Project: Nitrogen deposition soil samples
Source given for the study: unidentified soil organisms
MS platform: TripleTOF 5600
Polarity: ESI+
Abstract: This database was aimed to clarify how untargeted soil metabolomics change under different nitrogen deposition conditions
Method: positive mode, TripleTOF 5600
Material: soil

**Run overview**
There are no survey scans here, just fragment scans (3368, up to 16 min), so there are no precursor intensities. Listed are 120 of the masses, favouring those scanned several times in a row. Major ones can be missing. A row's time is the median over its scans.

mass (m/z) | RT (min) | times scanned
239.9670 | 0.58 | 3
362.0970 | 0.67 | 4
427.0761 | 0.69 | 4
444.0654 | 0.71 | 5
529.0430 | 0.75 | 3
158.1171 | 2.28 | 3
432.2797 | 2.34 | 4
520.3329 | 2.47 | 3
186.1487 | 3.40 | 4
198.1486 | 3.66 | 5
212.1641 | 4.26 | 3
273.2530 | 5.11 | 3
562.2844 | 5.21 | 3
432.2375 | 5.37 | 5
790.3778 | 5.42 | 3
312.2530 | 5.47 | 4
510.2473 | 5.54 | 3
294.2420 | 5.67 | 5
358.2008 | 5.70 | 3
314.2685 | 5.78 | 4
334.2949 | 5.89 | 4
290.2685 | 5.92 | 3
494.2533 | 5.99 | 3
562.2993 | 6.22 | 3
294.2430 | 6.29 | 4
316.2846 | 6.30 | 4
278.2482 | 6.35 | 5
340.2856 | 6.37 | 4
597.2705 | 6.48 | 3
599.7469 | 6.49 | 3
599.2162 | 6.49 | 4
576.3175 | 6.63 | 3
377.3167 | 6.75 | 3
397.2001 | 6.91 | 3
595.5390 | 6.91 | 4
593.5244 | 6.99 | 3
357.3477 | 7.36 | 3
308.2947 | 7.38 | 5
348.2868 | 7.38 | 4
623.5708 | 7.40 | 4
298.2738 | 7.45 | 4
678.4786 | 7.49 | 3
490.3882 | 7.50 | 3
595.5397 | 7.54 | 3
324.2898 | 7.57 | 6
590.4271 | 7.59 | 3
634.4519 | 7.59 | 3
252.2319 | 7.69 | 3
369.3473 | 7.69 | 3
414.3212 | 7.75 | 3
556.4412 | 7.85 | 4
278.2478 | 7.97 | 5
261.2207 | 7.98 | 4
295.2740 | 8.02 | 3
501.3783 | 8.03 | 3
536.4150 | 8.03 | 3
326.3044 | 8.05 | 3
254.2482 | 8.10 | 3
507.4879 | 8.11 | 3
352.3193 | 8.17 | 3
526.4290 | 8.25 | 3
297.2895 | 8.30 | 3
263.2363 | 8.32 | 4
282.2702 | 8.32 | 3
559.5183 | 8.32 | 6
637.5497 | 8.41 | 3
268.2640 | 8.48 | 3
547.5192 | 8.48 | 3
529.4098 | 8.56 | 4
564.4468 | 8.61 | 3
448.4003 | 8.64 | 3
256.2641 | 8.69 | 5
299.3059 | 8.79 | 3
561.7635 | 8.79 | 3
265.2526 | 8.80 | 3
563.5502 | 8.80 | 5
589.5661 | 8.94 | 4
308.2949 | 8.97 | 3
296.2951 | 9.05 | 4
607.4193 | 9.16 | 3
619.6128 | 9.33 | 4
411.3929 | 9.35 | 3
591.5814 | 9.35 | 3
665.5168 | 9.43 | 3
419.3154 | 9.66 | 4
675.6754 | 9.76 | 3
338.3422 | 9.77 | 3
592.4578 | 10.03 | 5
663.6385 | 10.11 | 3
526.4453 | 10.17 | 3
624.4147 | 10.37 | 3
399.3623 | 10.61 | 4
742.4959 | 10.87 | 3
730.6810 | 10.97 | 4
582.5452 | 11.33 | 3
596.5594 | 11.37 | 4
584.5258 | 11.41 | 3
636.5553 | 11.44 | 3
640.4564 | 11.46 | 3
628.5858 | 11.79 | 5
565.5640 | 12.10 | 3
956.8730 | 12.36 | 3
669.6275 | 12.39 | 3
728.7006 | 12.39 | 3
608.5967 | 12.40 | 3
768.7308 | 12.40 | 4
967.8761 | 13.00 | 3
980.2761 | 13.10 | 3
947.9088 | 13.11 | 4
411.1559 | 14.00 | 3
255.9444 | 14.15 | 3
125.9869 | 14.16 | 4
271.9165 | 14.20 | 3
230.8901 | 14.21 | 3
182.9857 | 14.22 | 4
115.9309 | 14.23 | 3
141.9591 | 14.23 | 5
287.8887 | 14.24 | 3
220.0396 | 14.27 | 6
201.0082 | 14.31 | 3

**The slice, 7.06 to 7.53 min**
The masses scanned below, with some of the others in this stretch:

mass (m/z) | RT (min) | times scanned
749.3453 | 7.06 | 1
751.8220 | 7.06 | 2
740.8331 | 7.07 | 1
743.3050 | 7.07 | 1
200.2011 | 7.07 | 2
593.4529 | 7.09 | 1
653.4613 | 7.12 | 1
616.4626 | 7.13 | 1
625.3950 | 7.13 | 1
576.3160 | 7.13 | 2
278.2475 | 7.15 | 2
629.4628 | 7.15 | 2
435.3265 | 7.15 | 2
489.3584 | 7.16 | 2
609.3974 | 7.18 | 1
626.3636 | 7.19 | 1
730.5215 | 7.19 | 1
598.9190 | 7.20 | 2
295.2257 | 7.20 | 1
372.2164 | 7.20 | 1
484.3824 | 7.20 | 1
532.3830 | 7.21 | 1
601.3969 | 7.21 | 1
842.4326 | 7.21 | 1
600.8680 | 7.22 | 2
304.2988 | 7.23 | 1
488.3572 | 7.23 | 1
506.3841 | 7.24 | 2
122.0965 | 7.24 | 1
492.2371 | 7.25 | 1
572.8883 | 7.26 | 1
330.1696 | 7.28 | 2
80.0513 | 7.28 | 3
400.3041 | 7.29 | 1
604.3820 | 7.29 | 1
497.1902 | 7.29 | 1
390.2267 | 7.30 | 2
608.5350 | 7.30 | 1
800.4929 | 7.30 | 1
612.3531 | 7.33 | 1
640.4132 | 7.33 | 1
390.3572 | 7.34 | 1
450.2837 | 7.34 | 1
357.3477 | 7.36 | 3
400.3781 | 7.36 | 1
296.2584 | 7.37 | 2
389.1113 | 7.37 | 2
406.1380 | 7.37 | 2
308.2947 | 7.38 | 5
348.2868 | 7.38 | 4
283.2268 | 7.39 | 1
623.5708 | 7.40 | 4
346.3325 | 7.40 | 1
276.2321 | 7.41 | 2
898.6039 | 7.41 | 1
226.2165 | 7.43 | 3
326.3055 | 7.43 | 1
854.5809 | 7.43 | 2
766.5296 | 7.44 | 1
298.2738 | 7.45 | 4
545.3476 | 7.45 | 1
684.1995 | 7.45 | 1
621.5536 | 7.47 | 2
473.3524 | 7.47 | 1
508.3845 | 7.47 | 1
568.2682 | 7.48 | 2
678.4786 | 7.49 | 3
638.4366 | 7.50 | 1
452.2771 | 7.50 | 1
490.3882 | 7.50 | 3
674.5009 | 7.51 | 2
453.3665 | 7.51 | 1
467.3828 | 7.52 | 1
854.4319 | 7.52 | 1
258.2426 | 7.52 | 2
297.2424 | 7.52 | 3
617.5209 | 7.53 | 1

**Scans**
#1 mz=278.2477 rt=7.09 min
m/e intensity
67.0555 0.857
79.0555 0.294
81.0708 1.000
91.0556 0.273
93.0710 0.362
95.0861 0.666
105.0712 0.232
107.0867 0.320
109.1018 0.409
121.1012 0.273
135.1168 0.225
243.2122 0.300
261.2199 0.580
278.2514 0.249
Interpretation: Ion formula C18H32NO+; adduct and structure open. (p = 0.98).
Fragment ions:
67.0555 C5H7+
79.0555 C6H7+
81.0708 C6H9+
91.0556 C7H7+
93.0710 C7H9+
95.0861 C7H11+
105.0712 C8H9+
107.0867 C8H11+
109.1018 C8H13+
121.1012 C9H13+
135.1168 C10H15+
243.2122 C18H27+
261.2199 C18H29O+
278.2514 C18H32NO+ precursor

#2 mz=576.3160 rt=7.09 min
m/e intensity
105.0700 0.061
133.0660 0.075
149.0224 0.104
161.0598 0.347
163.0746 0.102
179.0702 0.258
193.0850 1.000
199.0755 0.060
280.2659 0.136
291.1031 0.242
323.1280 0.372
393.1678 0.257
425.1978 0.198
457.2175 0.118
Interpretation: Likely formula C31H42O9 ([M+NH4]+, ion C31H46NO9+). (p = 0.98).
Fragment ions:
105.0700 C8H9+
133.0660 C9H9O+
149.0224 C8H5O3+
161.0598 C10H9O2+
163.0746 C10H11O2+
179.0702 C10H11O3+
193.0850 C11H13O3+
199.0755 C13H11O2+
280.2659 C18H34NO+
291.1031 C19H15O3+
Chance of each structure for C31H42O9 [M+NH4]+:
COc1cc(C(OC)C(COC(=O)CC(C)C)Oc2ccc(C=CCOC(=O)CC(C)C)cc2OC)ccc1O: 0.13
none of these: 0.87

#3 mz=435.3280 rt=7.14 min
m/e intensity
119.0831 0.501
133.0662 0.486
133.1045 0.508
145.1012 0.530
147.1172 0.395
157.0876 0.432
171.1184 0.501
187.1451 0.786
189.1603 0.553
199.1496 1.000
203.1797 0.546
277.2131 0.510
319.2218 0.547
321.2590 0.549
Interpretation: Low-mass fragments fit 147.1172 C11H15+, 145.1012 C11H13+. No confident formula. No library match.

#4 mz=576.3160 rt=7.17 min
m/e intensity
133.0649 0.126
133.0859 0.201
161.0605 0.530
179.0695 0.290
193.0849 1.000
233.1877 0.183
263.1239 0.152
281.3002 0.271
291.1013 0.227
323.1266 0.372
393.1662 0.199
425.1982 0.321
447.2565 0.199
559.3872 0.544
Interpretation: Likely formula C31H42O9 ([M+NH4]+, ion C31H46NO9+). (p = 0.94).
Fragment ions:
133.0649 C9H9O+
161.0605 C10H9O2+
179.0695 C10H11O3+
193.0849 C11H13O3+
291.1013 C19H15O3+
Chance of each structure for C31H42O9 [M+NH4]+:
COc1cc(C(OC)C(COC(=O)CC(C)C)Oc2ccc(C=CCOC(=O)CC(C)C)cc2OC)ccc1O: 0.13
none of these: 0.87

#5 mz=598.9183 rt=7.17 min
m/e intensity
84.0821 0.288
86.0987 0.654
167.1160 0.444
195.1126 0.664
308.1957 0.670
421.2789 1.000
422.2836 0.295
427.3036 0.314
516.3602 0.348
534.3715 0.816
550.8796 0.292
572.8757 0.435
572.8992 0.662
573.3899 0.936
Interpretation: Low-mass fragments fit 84.0821 C5H10N+. No confident formula. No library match.

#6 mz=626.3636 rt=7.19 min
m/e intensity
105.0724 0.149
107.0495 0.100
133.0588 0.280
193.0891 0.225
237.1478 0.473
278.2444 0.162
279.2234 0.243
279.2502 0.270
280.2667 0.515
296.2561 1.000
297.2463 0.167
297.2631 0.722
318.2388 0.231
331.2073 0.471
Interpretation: No confident formula. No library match.

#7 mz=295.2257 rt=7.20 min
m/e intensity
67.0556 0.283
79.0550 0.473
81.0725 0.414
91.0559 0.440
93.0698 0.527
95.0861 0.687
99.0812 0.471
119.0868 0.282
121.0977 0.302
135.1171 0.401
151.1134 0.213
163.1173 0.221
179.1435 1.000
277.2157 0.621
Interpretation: Likely formula C18H30O3 ([M+H]+, ion C18H31O3+). (p = 0.90).
Fragment ions:
67.0556 C5H7+
79.0550 C6H7+
93.0698 C7H9+
95.0861 C7H11+
99.0812 C6H11O+
119.0868 C9H11+
135.1171 C10H15+
179.1435 C12H19O+
277.2157 C18H29O2+

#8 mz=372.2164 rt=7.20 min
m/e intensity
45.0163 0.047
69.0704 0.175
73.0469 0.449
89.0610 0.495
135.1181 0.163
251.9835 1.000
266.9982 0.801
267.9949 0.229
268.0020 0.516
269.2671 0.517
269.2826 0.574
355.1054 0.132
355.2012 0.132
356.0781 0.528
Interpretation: Ion formula C22H30NO4+; adduct and structure open. This ion alone may not settle the call. Much of the strong signal is not assigned to this ion.

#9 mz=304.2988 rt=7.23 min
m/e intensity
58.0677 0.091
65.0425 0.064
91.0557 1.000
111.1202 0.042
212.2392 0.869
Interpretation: Ranked ion formulas (unconfirmed): C21H38N+, score 0.79. Assuming C21H38N+: fragments: 212.2392 C14H30N+, 91.0557 C7H7+. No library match.

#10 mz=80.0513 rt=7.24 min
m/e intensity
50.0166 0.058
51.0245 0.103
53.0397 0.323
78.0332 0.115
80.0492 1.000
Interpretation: Ion formula C5H6N+; adduct and structure open. (p = 0.91). Likely class: Pyridines and derivatives.
Fragment ions:
53.0397 C4H5+
80.0492 C5H6N+ precursor

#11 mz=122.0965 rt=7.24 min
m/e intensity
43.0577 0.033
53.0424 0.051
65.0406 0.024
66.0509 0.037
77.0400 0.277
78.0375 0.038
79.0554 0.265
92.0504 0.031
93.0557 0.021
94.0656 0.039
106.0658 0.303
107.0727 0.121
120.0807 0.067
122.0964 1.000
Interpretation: Likely formula C8H11N ([M+H]+, ion C8H12N+). (p = 0.99).
Fragment ions:
77.0400 C6H5+
79.0554 C6H7+
92.0504 C6H6N+
94.0656 C6H8N+
106.0658 C7H8N+
122.0964 C8H12N+ precursor
Chance of each structure for C8H11N [M+H]+:
2,4,6-Trimethylpyridine, Cc1cc(C)nc(C)c1: 0.28
2,3,6-trimethylpyridine, Cc1ccc(C)c(C)n1: 0.06
2,3,5-Trimethylpyridine, Cc1cnc(C)c(C)c1: 0.04
none of these: 0.62

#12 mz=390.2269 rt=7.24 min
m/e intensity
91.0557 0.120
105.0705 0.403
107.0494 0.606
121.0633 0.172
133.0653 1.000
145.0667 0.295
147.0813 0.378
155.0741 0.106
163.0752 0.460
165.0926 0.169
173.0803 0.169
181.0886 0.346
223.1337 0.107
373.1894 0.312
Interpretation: Ion formula C22H32NO5+; adduct and structure open. (p = 0.99).
Fragment ions:
91.0557 C7H7+
105.0705 C8H9+
107.0494 C7H7O+
133.0653 C9H9O+
147.0813 C10H11O+
163.0752 C10H11O2+
165.0926 C10H13O2+
173.0803 C8H13O4+
223.1337 C13H19O3+

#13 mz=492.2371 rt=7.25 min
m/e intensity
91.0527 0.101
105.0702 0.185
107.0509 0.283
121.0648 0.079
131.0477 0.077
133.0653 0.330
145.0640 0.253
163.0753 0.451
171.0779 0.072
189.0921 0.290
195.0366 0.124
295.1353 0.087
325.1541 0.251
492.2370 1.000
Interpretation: Ion formula C29H34NO6+; adduct and structure open. (p = 0.99).
Fragment ions:
105.0702 C8H9+
121.0648 C8H9O+
133.0653 C9H9O+
145.0640 C10H9O+
163.0753 C10H11O2+
189.0921 C12H13O2+
295.1353 C19H19O3+
492.2370 C29H34NO6+ precursor

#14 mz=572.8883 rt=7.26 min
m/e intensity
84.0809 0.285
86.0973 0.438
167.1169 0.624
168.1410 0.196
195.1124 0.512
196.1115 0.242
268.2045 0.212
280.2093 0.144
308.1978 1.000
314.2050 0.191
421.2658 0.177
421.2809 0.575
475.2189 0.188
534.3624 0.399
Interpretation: Low-mass fragments fit 86.0973 C5H12N+, 84.0809 C5H10N+. No confident formula. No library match.

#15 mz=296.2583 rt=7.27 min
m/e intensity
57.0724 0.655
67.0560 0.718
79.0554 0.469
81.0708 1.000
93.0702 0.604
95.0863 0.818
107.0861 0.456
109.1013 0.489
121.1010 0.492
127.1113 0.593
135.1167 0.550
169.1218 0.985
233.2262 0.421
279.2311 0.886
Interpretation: Ion formula C18H34NO2+; adduct and structure open. (p = 1.00).
Fragment ions:
79.0554 C6H7+
81.0708 C6H9+
93.0702 C7H9+
95.0863 C7H11+
107.0861 C8H11+
109.1013 C8H13+
121.1010 C9H13+
127.1113 C8H15O+
135.1167 C10H15+
169.1218 C10H17O2+
233.2262 C17H29+
279.2311 C18H31O2+

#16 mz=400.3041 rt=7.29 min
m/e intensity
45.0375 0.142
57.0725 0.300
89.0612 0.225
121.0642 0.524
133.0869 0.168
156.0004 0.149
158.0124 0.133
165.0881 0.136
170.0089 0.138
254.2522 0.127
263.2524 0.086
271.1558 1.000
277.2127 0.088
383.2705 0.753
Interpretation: Ion formula C22H42NO5+; adduct and structure open. (p = 0.98).
Fragment ions:
121.0642 C8H9O+
271.1558 C14H23O5+

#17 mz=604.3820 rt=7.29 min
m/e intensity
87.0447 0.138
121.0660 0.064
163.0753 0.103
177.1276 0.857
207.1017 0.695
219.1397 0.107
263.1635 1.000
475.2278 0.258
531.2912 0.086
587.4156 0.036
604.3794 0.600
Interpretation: Low-mass fragments fit 121.0660 C8H9O+, 87.0447 C4H7O2+. Ranked ion formulas (unconfirmed): C32H55NNaO8+, score 0.29. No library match.

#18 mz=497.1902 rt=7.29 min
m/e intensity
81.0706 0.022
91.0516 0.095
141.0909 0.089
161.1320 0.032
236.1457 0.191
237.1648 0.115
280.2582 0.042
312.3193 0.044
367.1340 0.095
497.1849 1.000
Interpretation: Low-mass fragments fit 81.0706 C6H9+. Ranked ion formulas (unconfirmed): C24H30N2NaO8+, score 0.23. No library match.

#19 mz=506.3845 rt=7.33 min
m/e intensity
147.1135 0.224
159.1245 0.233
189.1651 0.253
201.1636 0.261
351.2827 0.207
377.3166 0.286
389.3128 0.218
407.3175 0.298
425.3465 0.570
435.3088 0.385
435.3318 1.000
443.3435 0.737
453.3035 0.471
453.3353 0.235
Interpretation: Ion formula probably C30H52NO5+. (p = 0.84).
Fragment ions:
189.1651 C14H21+
201.1636 C15H21+
407.3175 C25H43O4+
435.3088 C26H43O5+
453.3353 C30H45O3+

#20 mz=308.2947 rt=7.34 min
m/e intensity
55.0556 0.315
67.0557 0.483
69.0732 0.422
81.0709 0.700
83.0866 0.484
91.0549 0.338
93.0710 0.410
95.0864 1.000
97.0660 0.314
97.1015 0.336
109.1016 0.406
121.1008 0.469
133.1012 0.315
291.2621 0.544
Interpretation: Ion formula C20H38NO+; adduct and structure open. (p = 1.00).
Fragment ions:
55.0556 C4H7+
67.0557 C5H7+
81.0709 C6H9+
83.0866 C6H11+
91.0549 C7H7+
93.0710 C7H9+
95.0864 C7H11+
97.0660 C6H9O+
97.1015 C7H13+
109.1016 C8H13+
121.1008 C9H13+
133.1012 C10H13+

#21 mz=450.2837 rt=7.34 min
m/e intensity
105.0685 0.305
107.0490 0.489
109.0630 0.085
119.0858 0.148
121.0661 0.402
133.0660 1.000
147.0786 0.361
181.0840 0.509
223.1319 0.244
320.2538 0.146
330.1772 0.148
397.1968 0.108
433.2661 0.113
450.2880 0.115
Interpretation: Likely formula C25H36O6 ([M+NH4]+, ion C25H40NO6+). (p = 0.95).
Fragment ions:
107.0490 C7H7O+
119.0858 C9H11+
121.0661 C8H9O+
133.0660 C9H9O+
223.1319 C13H19O3+
450.2880 C25H40NO6+ precursor

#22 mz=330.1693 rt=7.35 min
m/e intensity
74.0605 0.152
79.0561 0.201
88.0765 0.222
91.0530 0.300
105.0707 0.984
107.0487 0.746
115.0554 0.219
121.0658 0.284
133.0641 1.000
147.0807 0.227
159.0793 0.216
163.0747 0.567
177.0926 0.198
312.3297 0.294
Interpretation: Ion formula C19H24NO4+; adduct and structure open. (p = 1.00). Likely class: Benzene and substituted derivatives.
Fragment ions:
91.0530 C7H7+
105.0707 C8H9+
107.0487 C7H7O+
115.0554 C9H7+
121.0658 C8H9O+
133.0641 C9H9O+
147.0807 C10H11O+
163.0747 C10H11O2+
177.0926 C11H13O2+

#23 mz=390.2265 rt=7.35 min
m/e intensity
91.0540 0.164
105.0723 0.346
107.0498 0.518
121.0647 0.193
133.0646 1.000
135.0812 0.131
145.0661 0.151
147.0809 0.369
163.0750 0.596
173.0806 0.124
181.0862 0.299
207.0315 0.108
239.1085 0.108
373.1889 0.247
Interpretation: Ion formula C22H32NO5+; adduct and structure open. (p = 0.99).
Fragment ions:
91.0540 C7H7+
107.0498 C7H7O+
121.0647 C8H9O+
133.0646 C9H9O+
135.0812 C9H11O+
145.0661 C10H9O+
147.0809 C10H11O+
163.0750 C10H11O2+
173.0806 C8H13O4+
181.0862 C10H13O3+

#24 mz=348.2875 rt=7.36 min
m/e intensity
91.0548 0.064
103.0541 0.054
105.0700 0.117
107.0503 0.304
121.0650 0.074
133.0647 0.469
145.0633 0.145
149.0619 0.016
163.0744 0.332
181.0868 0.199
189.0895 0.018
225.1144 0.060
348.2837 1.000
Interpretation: Low-mass fragments fit 107.0503 C7H7O+, 105.0700 C8H9+, 103.0541 C8H7+, 91.0548 C7H7+. Ranked ion formulas (unconfirmed): C22H38NO2+, score 0.37. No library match.

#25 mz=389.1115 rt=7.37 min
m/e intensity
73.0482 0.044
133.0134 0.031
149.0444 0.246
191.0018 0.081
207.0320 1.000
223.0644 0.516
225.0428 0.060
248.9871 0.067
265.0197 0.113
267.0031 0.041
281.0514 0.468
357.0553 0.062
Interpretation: Likely siloxane background ion. (p = 0.95)

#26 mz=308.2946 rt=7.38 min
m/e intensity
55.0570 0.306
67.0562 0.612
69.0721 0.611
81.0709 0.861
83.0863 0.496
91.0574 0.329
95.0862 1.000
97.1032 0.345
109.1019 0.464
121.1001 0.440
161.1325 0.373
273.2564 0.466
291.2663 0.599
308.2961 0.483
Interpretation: Likely formula C20H37NO ([M+H]+, ion C20H38NO+). (p = 0.74).
Fragment ions:
81.0709 C6H9+
83.0863 C6H11+
95.0862 C7H11+
109.1019 C8H13+
121.1001 C9H13+
161.1325 C12H17+
273.2564 C20H33+
308.2961 C20H38NO+ precursor

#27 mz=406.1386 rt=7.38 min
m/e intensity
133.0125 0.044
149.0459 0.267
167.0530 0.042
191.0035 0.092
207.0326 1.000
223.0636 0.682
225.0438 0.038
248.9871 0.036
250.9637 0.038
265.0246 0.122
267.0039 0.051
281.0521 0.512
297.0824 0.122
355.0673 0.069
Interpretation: Likely siloxane background ion. (p = 0.95)

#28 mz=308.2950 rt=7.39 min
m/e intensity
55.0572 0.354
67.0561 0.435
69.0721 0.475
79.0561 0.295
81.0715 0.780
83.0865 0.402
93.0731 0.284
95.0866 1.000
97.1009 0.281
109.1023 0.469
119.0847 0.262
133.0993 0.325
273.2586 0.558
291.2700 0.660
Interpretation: Likely formula C20H37NO ([M+H]+, ion C20H38NO+). (p = 0.75).
Fragment ions:
83.0865 C6H11+
95.0866 C7H11+
97.1009 C7H13+
109.1023 C8H13+
119.0847 C9H11+
273.2586 C20H33+
291.2700 C20H35O+

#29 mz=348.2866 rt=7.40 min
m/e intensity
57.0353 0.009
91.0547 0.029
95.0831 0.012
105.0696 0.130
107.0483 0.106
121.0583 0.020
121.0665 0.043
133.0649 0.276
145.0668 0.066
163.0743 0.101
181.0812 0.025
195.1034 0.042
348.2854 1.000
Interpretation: Ion formula C20H39NNaO2+; adduct and structure open. This ion alone may not settle the call.

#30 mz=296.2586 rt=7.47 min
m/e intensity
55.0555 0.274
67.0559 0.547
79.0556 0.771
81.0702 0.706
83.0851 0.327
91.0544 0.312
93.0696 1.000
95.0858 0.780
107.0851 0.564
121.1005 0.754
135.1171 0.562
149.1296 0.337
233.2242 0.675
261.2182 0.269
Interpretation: Ion formula C18H34NO2+; adduct and structure open. (p = 0.98).
Fragment ions:
55.0555 C4H7+
79.0556 C6H7+
81.0702 C6H9+
83.0851 C6H11+
91.0544 C7H7+
93.0696 C7H9+
95.0858 C7H11+
107.0851 C8H11+
121.1005 C9H13+
135.1171 C10H15+

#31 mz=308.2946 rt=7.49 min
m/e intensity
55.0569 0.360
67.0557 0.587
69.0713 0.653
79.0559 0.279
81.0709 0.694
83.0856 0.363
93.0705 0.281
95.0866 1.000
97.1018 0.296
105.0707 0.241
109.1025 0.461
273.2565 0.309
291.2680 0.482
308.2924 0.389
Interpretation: Ion formula C20H38NO+; adduct and structure open. (p = 0.99).
Fragment ions:
69.0713 C5H9+
81.0709 C6H9+
83.0856 C6H11+
93.0705 C7H9+
95.0866 C7H11+
97.1018 C7H13+
105.0707 C8H9+
109.1025 C8H13+
273.2565 C20H33+
291.2680 C20H35O+
308.2924 C20H38NO+ precursor

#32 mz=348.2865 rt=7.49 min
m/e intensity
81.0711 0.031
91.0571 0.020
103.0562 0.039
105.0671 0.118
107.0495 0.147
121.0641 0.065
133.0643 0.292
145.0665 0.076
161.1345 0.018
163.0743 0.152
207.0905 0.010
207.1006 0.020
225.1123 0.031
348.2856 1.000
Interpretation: Ion formula probably C20H39NNaO2+. This ion alone may not settle the call. (p = 0.89).
Fragment ions:
81.0711 C6H9+
107.0495 C7H7O+
121.0641 C8H9O+
348.2856 C20H39NNaO2+ precursor

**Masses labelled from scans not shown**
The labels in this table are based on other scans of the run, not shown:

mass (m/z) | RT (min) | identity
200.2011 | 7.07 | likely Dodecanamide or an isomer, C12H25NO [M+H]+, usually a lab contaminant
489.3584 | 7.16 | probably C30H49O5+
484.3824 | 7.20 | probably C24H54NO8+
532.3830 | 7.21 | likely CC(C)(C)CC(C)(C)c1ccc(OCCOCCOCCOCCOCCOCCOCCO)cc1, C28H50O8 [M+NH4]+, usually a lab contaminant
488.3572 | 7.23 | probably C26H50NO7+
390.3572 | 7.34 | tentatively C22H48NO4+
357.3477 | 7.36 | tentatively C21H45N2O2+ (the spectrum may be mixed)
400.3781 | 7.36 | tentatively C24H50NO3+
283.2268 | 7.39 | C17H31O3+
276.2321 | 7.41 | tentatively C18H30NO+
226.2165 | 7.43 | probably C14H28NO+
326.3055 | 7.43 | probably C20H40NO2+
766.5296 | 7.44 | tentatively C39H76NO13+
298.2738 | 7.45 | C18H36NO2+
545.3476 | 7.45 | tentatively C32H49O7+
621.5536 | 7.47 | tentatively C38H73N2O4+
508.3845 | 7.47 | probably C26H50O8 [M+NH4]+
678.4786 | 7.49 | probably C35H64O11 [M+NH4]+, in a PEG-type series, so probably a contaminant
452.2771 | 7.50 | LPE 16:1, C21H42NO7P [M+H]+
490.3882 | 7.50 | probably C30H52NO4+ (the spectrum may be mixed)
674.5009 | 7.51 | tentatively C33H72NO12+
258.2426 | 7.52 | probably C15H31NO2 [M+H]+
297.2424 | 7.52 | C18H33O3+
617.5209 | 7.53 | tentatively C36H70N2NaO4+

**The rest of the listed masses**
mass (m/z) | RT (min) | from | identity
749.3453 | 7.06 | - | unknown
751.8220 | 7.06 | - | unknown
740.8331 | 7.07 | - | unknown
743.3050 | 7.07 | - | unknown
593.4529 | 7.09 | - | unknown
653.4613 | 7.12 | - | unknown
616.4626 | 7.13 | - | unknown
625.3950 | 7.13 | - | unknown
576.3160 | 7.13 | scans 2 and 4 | probably C31H42O9 [M+NH4]+
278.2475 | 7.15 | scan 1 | C18H32NO+
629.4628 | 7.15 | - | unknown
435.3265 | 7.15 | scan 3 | unknown
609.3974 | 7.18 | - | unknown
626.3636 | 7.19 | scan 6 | unknown
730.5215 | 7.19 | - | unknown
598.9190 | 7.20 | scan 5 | unknown
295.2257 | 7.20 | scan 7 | probably C18H30O3 [M+H]+
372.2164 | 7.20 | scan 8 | probably C22H30NO4+ (the spectrum may be mixed)
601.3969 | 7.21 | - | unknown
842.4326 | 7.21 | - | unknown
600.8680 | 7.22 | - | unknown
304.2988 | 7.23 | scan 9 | unknown
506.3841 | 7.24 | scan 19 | tentatively C30H52NO5+
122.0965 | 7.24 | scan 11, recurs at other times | probably C8H11N [M+H]+ (perhaps background, or a peak's tail)
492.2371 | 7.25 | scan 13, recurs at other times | C29H34NO6+ (perhaps background, or a peak's tail)
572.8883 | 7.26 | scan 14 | unknown
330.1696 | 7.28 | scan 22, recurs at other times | C19H24NO4+ (perhaps background, or a peak's tail)
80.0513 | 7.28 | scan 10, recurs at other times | C5H6N+ (perhaps background, or a peak's tail)
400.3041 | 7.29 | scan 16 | C22H42NO5+
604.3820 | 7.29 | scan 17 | unknown
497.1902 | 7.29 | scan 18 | unknown
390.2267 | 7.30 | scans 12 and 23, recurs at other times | C22H32NO5+ (perhaps background, or a peak's tail)
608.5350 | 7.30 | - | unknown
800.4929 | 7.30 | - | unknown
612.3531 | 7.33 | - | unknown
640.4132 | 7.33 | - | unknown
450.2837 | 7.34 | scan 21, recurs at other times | probably C25H36O6 [M+NH4]+ (perhaps background, or a peak's tail)
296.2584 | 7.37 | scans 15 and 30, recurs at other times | C18H34NO2+ (perhaps background, or a peak's tail)
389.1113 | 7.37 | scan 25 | probably a siloxane background ion
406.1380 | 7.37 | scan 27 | probably a siloxane background ion
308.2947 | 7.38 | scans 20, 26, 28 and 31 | probably C20H37NO [M+H]+
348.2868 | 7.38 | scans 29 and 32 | probably C20H39NNaO2+
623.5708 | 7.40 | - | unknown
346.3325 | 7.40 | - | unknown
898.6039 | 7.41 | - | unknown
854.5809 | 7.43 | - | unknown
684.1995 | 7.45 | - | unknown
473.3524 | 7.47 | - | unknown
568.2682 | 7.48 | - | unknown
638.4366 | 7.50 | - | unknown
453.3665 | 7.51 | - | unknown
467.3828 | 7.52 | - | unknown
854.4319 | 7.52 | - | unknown